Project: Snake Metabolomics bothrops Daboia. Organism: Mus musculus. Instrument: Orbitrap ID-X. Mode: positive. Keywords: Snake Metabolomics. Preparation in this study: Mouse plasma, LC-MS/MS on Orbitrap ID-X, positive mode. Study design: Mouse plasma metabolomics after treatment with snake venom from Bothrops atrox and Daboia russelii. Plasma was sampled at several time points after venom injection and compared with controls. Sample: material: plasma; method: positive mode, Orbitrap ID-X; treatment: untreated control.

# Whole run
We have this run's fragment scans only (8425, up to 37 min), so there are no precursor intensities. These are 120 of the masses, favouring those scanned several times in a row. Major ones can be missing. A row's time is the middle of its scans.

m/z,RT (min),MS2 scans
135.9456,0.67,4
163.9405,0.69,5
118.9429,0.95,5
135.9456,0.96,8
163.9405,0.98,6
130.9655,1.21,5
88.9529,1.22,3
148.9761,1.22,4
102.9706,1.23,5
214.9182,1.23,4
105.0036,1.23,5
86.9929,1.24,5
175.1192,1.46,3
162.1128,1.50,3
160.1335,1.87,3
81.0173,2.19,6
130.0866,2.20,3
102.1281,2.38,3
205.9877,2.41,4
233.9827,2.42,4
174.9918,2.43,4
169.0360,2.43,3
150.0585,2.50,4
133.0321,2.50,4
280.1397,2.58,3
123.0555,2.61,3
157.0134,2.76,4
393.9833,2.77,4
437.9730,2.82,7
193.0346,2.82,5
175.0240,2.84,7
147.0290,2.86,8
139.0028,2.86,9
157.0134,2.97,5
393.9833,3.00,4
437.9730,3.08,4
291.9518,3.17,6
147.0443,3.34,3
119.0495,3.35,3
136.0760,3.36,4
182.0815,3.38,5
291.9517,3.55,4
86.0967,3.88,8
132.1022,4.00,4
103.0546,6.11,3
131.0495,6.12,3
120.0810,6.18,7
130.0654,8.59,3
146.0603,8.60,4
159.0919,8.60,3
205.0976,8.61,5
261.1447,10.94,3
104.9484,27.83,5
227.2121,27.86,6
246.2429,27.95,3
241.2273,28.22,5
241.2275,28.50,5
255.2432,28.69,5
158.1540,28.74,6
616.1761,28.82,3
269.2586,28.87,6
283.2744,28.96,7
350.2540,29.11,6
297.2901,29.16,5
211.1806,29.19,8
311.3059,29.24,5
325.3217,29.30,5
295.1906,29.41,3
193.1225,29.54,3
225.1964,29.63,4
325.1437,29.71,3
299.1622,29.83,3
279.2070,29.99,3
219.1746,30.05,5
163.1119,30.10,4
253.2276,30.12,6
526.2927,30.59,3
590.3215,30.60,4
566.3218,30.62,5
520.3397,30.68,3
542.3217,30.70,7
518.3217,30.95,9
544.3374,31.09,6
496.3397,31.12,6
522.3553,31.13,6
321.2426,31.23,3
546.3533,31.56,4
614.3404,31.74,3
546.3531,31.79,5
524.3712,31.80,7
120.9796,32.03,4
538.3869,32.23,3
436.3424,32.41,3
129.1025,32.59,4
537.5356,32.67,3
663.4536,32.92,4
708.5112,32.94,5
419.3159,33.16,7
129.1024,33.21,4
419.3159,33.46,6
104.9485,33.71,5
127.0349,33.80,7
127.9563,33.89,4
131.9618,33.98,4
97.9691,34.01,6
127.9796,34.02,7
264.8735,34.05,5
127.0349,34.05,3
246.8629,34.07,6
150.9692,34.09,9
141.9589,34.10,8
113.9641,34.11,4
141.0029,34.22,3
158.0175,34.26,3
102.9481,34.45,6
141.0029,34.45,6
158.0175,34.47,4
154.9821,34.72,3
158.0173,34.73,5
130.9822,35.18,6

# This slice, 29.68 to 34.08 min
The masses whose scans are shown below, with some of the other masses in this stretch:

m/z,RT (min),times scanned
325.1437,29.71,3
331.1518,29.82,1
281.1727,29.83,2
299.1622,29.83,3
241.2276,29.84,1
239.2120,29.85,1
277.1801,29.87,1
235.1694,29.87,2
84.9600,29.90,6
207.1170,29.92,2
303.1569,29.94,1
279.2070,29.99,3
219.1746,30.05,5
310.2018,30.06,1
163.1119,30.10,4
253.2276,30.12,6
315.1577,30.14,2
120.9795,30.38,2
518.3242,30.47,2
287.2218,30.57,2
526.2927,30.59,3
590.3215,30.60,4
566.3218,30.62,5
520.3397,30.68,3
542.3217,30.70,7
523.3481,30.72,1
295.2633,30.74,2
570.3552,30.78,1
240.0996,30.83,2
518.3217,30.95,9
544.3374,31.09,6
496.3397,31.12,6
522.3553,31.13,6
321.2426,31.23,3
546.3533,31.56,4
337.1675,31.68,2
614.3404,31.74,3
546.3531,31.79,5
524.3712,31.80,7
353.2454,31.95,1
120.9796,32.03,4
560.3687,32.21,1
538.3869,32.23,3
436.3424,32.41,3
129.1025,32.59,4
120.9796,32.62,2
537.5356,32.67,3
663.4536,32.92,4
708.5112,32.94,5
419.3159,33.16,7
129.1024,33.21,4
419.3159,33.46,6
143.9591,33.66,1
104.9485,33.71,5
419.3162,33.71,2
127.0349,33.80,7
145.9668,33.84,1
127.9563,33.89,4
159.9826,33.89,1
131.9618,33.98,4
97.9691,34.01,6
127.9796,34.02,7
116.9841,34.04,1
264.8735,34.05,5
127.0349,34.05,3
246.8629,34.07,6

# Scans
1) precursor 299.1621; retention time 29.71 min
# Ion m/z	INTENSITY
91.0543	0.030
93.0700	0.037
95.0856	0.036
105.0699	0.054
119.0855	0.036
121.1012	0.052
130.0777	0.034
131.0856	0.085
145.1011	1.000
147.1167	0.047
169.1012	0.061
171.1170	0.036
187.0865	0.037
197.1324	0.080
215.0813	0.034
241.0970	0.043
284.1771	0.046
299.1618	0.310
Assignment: Best ion formula, uncertain: C17H24NaO3+. Another ion of the same compound would help confirm this. Confidence 0.53.
Peak formulas, by exact mass: 105.0699 C8H9+ | 121.1012 C9H13+ | 131.0856 C10H11+ | 145.1011 C11H13+ | 147.1167 C11H15+ | 169.1012 C13H13+ | 197.1324 C15H17+ | 299.1618 C17H24NaO3+ (precursor)

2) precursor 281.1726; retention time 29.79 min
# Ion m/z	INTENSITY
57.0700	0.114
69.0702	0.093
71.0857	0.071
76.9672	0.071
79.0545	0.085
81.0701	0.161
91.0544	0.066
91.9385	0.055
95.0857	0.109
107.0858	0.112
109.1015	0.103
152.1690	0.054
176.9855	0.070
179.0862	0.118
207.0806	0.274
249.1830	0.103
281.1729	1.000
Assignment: Best ion formula, uncertain: C14H26NaO4+. This scan alone may not settle the call. Confidence 0.84.
Ranked candidates for C14H26O4 [M+Na]+: Tetradecanedioic acid, O=C(O)CCCCCCCCCCCCC(=O)O (0.24) | none of these (0.76)
Peak formulas, by exact mass: 57.0700 C4H9+ | 69.0702 C5H9+ | 71.0857 C5H11+ | 79.0545 C6H7+ | 81.0701 C6H9+ | 91.0544 C7H7+ | 95.0857 C7H11+ | 107.0858 C8H11+ | 109.1015 C8H13+ | 281.1729 C14H26NaO4+ (precursor)

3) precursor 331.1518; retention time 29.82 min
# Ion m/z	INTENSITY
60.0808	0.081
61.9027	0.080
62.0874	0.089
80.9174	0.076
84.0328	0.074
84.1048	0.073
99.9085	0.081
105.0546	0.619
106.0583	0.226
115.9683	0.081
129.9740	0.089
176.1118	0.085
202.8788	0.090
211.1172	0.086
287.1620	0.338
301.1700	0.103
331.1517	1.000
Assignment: Best ion formula, uncertain: C17H24NaO5+. This scan alone may not settle the call.

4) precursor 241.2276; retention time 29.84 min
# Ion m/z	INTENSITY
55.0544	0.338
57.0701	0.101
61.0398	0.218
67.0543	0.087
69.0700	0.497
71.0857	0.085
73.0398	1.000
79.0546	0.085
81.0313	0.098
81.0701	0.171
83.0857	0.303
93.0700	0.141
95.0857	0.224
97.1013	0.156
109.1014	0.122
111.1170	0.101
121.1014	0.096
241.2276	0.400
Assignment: Best ion formula, uncertain: C14H29N2O+. Confidence 0.76.
Peak formulas, by exact mass: 55.0544 C4H7+ | 57.0701 C4H9+ | 67.0543 C5H7+ | 69.0700 C5H9+ | 71.0857 C5H11+ | 73.0398 C2H5N2O+ | 79.0546 C6H7+ | 81.0701 C6H9+ | 83.0857 C6H11+ | 93.0700 C7H9+ | 95.0857 C7H11+ | 97.1013 C7H13+ | 109.1014 C8H13+ | 111.1170 C8H15+ | 121.1014 C9H13+ | 241.2276 C14H29N2O+ (precursor)

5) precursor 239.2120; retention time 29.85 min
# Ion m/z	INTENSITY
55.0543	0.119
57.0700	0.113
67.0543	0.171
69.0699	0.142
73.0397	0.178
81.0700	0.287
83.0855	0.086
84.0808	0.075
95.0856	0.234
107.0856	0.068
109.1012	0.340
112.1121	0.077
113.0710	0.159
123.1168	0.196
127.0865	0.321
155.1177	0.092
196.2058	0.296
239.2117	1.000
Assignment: Precursor loses HNCO to 196.2058. Tentative formulas, best first: C14H27N2O+ 0.72. If right, neutral C14H26N2O, [M+H]+. Assuming C14H27N2O+: assigned ions: 196.2058 C13H26N+, 155.1177 C8H15N2O+, 127.0865 C6H11N2O+, 123.1168 C9H15+, 113.0710 C5H9N2O+, 112.1121 C7H14N+, 109.1012 C8H13+, 107.0856 C8H11+, 95.0856 C7H11+, 84.0808 C5H10N+, 83.0855 C6H11+, 81.0700 C6H9+, 73.0397 C2H5N2O+, 69.0699 C5H9+, 67.0543 C5H7+, 57.0700 C4H9+, 55.0543 C4H7+. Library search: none.

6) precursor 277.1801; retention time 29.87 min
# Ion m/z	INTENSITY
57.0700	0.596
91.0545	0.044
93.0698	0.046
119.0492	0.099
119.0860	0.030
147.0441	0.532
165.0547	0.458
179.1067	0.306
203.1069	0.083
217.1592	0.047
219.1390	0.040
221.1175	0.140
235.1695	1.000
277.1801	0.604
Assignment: Ion formula C17H25O3+; adduct and structure open. Confidence 0.97.
Peak formulas, by exact mass: 57.0700 C4H9+ | 91.0545 C7H7+ | 93.0698 C7H9+ | 119.0492 C8H7O+ | 147.0441 C9H7O2+ | 165.0547 C9H9O3+ | 179.1067 C11H15O2+ (C6H10O lost) | 203.1069 C13H15O2+ (C4H10O lost) | 217.1592 C15H21O+ (C2H4O2 lost) | 219.1390 C14H19O2+ (C3H6O lost) | 221.1175 C13H17O3+ (C4H8 lost) | 235.1695 C15H23O2+ (C2H2O lost) | 277.1801 C17H25O3+ (precursor)

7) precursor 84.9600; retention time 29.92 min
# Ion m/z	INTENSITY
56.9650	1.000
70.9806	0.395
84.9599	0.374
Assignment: Reads as calcium adduct ion (CaCHO2+). Confidence 0.93.

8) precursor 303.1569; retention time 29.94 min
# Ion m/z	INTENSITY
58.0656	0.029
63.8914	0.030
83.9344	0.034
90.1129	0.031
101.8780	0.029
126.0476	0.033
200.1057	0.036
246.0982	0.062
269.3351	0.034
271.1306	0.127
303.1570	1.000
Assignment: Best ion formula, uncertain: C16H24NaO4+. This scan alone may not settle the call.

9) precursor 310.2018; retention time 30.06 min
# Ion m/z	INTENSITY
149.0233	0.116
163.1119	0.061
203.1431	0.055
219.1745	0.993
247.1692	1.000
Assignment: Likely formula C17H24O4 ([M+NH4]+, ion C17H28NO4+). Confidence 0.74.
Ranked candidates for C17H24O4 [M+NH4]+: CC(C)(C)c1cc(COC=O)cc(C(C)(C)C)c1OC=O (in silico) (0.17) | none of these (0.83)
Peak formulas, by exact mass: 149.0233 C8H5O3+ | 163.1119 C11H15O+ | 203.1431 C14H19O+ | 219.1745 C15H23O+ (C2H5NO3 lost) | 247.1692 C16H23O2+ (CH5NO2 lost)

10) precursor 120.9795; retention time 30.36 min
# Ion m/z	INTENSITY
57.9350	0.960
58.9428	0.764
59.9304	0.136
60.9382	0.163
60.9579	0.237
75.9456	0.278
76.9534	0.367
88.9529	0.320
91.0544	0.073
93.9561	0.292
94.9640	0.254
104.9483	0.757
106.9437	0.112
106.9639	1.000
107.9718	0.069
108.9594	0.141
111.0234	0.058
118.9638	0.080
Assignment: Likely inorganic or metal-containing ion. Confidence 0.80.

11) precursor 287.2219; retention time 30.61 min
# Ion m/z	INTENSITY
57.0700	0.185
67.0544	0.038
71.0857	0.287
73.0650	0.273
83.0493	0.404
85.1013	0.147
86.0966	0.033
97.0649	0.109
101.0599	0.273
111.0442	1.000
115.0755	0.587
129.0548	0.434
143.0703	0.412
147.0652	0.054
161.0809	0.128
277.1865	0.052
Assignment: Likely formula C16H30O4 ([M+H]+, ion C16H31O4+). Confidence 1.00. Class: Fatty Acyls.
Ranked candidates for C16H30O4 [M+H]+: 1-O-methyl 6-O-nonyl hexanedioate, CCCCCCCCCOC(=O)CCCCC(=O)OC (0.33) | 7-nonoxy-7-oxoheptanoic acid, CCCCCCCCCOC(=O)CCCCCC(=O)O (0.18) | none of these (0.49)
Peak formulas, by exact mass: 57.0700 C4H9+ | 71.0857 C5H11+ | 73.0650 C4H9O+ | 83.0493 C5H7O+ | 85.1013 C6H13+ | 97.0649 C6H9O+ | 101.0599 C5H9O2+ | 111.0442 C6H7O2+ | 115.0755 C6H11O2+ | 129.0548 C6H9O3+ | 143.0703 C7H11O3+ | 147.0652 C6H11O4+ | 161.0809 C7H13O4+

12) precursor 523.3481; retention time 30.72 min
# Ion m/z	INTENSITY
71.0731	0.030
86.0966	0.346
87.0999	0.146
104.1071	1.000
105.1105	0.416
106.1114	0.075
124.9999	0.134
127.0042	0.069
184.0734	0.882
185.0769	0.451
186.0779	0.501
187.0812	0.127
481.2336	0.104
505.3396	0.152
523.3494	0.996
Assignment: No confident formula. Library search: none.

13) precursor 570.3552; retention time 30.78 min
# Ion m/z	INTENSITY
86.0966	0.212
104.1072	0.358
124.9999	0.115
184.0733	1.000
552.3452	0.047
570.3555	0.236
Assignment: Lipid: LPC 22:5 (C30H52NO7P, [M+H]+).
Peak formulas, by exact mass: 86.0966 C5H12N+ | 104.1072 C5H14NO+ | 124.9999 C2H6O4P+ | 184.0733 C5H15NO4P+ | 552.3452 C30H51NO6P+ (H2O lost) | 570.3555 C30H53NO7P+ (precursor)

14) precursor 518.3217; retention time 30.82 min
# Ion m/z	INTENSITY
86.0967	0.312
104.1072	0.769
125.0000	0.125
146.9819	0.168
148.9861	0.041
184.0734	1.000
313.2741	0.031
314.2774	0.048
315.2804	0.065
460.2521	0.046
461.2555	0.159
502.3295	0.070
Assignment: Likely formula C26H48NO7P ([M+H]+, ion C26H49NO7P+). Confidence 0.87.
Peak formulas, by exact mass: 86.0967 C5H12N+ | 104.1072 C5H14NO+ | 125.0000 C2H6O4P+ | 184.0734 C5H15NO4P+ | 461.2555 C22H40NO7P+•

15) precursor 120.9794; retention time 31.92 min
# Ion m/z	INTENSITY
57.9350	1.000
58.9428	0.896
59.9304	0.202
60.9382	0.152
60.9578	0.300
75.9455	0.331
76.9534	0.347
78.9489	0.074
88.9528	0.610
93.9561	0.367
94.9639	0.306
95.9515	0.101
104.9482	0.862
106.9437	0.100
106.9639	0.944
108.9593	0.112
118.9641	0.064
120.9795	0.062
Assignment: Likely inorganic or metal-containing ion. Confidence 0.80.

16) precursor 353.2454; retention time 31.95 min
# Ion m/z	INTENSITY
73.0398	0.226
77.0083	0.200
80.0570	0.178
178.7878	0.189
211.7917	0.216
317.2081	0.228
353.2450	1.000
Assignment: Best ion formula, uncertain: C22H34NaO2+.

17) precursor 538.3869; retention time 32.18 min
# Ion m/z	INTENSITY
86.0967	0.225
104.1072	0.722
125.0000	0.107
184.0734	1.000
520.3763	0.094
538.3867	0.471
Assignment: Fragments are those of a lysophosphatidylcholine. Mass fits LPC 19:0, C27H56NO7P, as [M+H]+.
Peak formulas, by exact mass: 86.0967 C5H12N+ | 104.1072 C5H14NO+ | 125.0000 C2H6O4P+ | 184.0734 C5H15NO4P+ | 520.3763 C27H55NO6P+ (H2O lost) | 538.3867 C27H57NO7P+ (precursor)

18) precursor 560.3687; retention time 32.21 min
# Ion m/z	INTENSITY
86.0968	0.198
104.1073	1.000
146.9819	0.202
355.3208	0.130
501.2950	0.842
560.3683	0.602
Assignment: Elutes with scan 17, and the two masses fit one molecule, C27H56NO7P, as [M+H]+ there and [M+Na]+ here. A weak lead: LPC 19:0, C27H56NO7P, [M+Na]+. Confidence 0.50.
Peak formulas, by exact mass: 86.0968 C5H12N+ | 104.1073 C5H14NO+ | 146.9819 C2H5NaO4P+ | 355.3208 C22H43O3+ | 501.2950 C24H47NaO7P+ (C3H9N lost) | 560.3683 C27H56NNaO7P+ (precursor)

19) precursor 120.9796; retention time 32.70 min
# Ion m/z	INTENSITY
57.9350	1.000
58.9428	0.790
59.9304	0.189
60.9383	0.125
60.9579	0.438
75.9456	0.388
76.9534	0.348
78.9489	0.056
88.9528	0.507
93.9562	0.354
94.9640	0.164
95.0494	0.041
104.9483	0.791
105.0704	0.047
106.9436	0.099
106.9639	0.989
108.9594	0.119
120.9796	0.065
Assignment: Likely inorganic or metal-containing ion. Confidence 0.80.

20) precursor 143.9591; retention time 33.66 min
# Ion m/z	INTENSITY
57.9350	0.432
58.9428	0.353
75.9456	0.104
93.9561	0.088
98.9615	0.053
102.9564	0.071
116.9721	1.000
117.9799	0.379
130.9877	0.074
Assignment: Likely inorganic or metal-containing ion. Confidence 0.80.

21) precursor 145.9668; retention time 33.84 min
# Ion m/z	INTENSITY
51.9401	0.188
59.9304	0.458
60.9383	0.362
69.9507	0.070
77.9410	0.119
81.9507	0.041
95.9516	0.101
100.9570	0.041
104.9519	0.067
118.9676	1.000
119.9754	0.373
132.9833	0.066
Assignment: Likely inorganic or metal-containing ion. Confidence 0.80.

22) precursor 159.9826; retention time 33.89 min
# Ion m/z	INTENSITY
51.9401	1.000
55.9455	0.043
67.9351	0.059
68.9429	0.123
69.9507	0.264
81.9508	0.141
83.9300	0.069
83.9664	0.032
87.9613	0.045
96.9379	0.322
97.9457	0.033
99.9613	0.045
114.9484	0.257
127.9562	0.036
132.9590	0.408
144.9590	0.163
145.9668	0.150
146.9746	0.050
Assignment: Likely inorganic or metal-containing ion. Confidence 0.80.

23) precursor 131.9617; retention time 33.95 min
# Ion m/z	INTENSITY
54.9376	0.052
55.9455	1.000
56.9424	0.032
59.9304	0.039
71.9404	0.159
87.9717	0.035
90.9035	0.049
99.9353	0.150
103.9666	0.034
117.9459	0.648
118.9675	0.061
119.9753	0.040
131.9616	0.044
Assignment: Likely inorganic or metal-containing ion. Confidence 0.80.

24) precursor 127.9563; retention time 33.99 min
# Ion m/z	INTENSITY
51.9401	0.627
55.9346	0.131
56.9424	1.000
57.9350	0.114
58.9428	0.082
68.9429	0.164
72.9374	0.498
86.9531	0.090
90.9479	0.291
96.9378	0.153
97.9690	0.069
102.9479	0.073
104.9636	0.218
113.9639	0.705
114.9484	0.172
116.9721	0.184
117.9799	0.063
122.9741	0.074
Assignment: Likely inorganic or metal-containing ion. Confidence 0.80.

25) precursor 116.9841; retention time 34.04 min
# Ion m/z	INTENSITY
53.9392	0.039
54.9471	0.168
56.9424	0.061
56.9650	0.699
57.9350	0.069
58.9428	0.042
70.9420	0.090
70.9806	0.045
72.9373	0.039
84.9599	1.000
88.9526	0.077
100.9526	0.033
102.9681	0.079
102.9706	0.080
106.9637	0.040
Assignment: Likely inorganic or metal-containing ion. Confidence 0.80.

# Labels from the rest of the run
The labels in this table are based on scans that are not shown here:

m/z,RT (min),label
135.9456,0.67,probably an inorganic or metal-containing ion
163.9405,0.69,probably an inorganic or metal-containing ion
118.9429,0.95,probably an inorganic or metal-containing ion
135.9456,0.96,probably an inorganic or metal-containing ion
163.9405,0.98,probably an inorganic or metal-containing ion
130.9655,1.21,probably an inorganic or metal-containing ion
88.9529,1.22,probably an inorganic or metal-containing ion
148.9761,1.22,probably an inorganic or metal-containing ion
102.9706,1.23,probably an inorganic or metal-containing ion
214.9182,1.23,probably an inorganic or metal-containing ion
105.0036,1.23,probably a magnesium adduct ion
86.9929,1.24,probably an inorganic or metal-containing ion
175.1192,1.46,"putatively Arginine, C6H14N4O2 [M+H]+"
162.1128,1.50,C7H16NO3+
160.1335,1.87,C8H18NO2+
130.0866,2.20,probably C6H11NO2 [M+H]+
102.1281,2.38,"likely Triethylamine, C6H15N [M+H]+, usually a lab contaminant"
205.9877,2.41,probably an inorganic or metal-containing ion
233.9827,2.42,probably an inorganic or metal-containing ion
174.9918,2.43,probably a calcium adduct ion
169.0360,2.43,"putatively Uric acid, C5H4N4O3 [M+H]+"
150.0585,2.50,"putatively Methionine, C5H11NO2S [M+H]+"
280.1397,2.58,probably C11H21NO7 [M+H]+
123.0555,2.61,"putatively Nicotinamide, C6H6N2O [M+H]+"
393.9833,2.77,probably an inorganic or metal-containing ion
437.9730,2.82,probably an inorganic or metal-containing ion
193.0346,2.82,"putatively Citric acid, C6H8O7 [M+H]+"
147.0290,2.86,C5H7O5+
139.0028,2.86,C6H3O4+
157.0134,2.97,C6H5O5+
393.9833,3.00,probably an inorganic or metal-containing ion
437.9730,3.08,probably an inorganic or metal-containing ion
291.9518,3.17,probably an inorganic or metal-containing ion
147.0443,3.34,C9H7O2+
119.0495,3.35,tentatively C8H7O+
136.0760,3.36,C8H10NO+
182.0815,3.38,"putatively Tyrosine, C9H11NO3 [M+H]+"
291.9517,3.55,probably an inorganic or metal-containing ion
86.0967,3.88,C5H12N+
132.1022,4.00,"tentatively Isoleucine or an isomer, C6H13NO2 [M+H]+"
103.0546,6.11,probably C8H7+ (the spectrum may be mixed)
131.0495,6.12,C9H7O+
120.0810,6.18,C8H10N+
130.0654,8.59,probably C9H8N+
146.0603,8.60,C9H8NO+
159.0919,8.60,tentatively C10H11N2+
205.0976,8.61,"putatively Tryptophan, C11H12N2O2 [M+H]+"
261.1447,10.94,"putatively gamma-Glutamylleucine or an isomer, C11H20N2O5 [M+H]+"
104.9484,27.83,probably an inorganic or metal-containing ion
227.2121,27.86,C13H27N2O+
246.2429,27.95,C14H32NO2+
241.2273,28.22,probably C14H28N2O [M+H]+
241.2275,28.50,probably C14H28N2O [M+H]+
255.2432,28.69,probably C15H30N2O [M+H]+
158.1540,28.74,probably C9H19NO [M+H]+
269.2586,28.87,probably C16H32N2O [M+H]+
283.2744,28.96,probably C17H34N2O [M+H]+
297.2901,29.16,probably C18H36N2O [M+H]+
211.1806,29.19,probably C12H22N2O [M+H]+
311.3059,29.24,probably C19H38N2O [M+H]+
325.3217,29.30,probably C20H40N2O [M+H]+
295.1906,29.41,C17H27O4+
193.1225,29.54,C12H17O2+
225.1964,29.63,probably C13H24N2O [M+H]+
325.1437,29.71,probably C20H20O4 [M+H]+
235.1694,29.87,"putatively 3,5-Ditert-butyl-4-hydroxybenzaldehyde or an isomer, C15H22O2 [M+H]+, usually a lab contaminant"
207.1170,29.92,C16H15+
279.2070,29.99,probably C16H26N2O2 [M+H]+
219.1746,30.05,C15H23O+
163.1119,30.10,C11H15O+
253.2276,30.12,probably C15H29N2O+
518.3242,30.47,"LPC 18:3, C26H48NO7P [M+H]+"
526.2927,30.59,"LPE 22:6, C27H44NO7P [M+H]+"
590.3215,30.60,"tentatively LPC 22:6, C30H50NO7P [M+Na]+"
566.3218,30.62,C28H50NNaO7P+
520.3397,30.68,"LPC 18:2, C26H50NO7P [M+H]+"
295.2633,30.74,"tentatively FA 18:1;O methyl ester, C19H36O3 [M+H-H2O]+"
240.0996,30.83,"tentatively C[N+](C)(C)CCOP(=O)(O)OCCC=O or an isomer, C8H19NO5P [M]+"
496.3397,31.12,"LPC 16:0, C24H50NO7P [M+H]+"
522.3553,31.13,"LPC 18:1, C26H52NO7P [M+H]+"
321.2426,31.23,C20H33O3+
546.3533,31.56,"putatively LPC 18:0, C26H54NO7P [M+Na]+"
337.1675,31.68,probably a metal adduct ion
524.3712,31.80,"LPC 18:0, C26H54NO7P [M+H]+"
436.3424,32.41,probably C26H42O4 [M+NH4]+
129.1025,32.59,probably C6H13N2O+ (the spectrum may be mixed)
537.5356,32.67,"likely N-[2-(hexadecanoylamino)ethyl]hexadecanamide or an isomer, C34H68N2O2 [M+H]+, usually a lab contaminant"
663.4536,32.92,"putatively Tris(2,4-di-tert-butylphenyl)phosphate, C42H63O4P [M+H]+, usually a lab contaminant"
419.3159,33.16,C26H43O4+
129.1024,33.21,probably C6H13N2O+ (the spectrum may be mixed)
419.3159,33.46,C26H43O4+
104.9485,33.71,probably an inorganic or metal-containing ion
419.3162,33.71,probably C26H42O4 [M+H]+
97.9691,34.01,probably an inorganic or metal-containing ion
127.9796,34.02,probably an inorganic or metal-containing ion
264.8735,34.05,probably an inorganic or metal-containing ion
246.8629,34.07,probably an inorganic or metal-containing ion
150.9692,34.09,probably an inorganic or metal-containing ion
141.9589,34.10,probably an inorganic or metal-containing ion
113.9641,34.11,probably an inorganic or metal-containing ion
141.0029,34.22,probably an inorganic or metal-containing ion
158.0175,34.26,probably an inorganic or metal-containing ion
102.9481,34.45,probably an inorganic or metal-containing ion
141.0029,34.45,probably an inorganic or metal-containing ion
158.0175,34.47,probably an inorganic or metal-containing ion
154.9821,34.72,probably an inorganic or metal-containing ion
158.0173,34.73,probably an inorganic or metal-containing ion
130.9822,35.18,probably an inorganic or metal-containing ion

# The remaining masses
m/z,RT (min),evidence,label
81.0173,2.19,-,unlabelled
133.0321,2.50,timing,probably [M+H-NH3]+ of the molecule that gives 150.0585 (putatively Methionine)
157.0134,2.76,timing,probably [M+H-2H2O]+ of the molecule that gives 193.0346 (putatively Citric acid)
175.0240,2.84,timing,probably [M+H-H2O]+ of the molecule that gives 193.0346 (putatively Citric acid)
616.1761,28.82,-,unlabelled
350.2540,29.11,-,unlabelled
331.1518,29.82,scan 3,tentatively C17H24NaO5+
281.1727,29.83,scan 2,tentatively C14H26NaO4+
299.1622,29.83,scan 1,tentatively C17H24NaO3+
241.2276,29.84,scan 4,tentatively C14H29N2O+
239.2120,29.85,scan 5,unlabelled
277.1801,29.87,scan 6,C17H25O3+
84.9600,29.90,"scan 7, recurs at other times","probably a calcium adduct ion (perhaps background, or a peak's tail)"
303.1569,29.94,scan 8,tentatively C16H24NaO4+
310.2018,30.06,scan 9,probably C17H24O4 [M+NH4]+
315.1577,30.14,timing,probably [M+Na]+ of the molecule that gives 310.2018 (C17H24O4)
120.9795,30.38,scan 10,probably an inorganic or metal-containing ion
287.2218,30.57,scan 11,probably C16H30O4 [M+H]+
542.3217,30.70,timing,probably [M+Na]+ of the molecule that gives 520.3397 (LPC 18:2)
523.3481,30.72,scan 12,unlabelled
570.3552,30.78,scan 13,"LPC 22:5, C30H52NO7P [M+H]+"
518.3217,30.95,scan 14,probably C26H48NO7P [M+H]+
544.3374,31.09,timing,probably [M+Na]+ of the molecule that gives 522.3553 (LPC 18:1)
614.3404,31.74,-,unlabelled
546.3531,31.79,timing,probably [M+Na]+ of the molecule that gives 524.3712 (LPC 18:0)
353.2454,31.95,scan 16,tentatively C22H34NaO2+
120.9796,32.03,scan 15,probably an inorganic or metal-containing ion
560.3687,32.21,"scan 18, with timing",probably [M+Na]+ of the molecule that gives 538.3869 (LPC 19:0)
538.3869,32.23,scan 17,"LPC 19:0, C27H56NO7P [M+H]+"
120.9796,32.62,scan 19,probably an inorganic or metal-containing ion
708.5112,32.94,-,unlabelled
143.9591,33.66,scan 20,probably an inorganic or metal-containing ion
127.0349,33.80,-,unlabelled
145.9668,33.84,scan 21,probably an inorganic or metal-containing ion
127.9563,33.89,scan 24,probably an inorganic or metal-containing ion
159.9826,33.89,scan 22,probably an inorganic or metal-containing ion
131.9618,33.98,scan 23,probably an inorganic or metal-containing ion
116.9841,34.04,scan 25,probably an inorganic or metal-containing ion
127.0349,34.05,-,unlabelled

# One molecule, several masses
- At 2.50 min, 2 masses probably come from one molecule, putatively Methionine (C5H11NO2S): 150.0585 [M+H]+ and 133.0321 [M+H-NH3]+.
- At 2.82 min, 3 masses probably come from one molecule, putatively Citric acid (C6H8O7): 193.0346 [M+H]+, 175.0240 [M+H-H2O]+ and 157.0134 [M+H-2H2O]+.
- At 30.06 min, 2 masses probably come from one molecule, C17H24O4: 310.2018 [M+NH4]+ and 315.1577 [M+Na]+.
- At 30.68 min, 2 masses probably come from one molecule, LPC 18:2 (C26H50NO7P): 520.3397 [M+H]+ and 542.3217 [M+Na]+.
- At 31.13 min, 2 masses probably come from one molecule, LPC 18:1 (C26H52NO7P): 522.3553 [M+H]+ and 544.3374 [M+Na]+.
- At 31.80 min, 2 masses probably come from one molecule, LPC 18:0 (C26H54NO7P): 524.3712 [M+H]+ and 546.3531 [M+Na]+.
- At 32.23 min, 2 masses probably come from one molecule, LPC 19:0 (C27H56NO7P): 538.3869 [M+H]+ and 560.3687 [M+Na]+.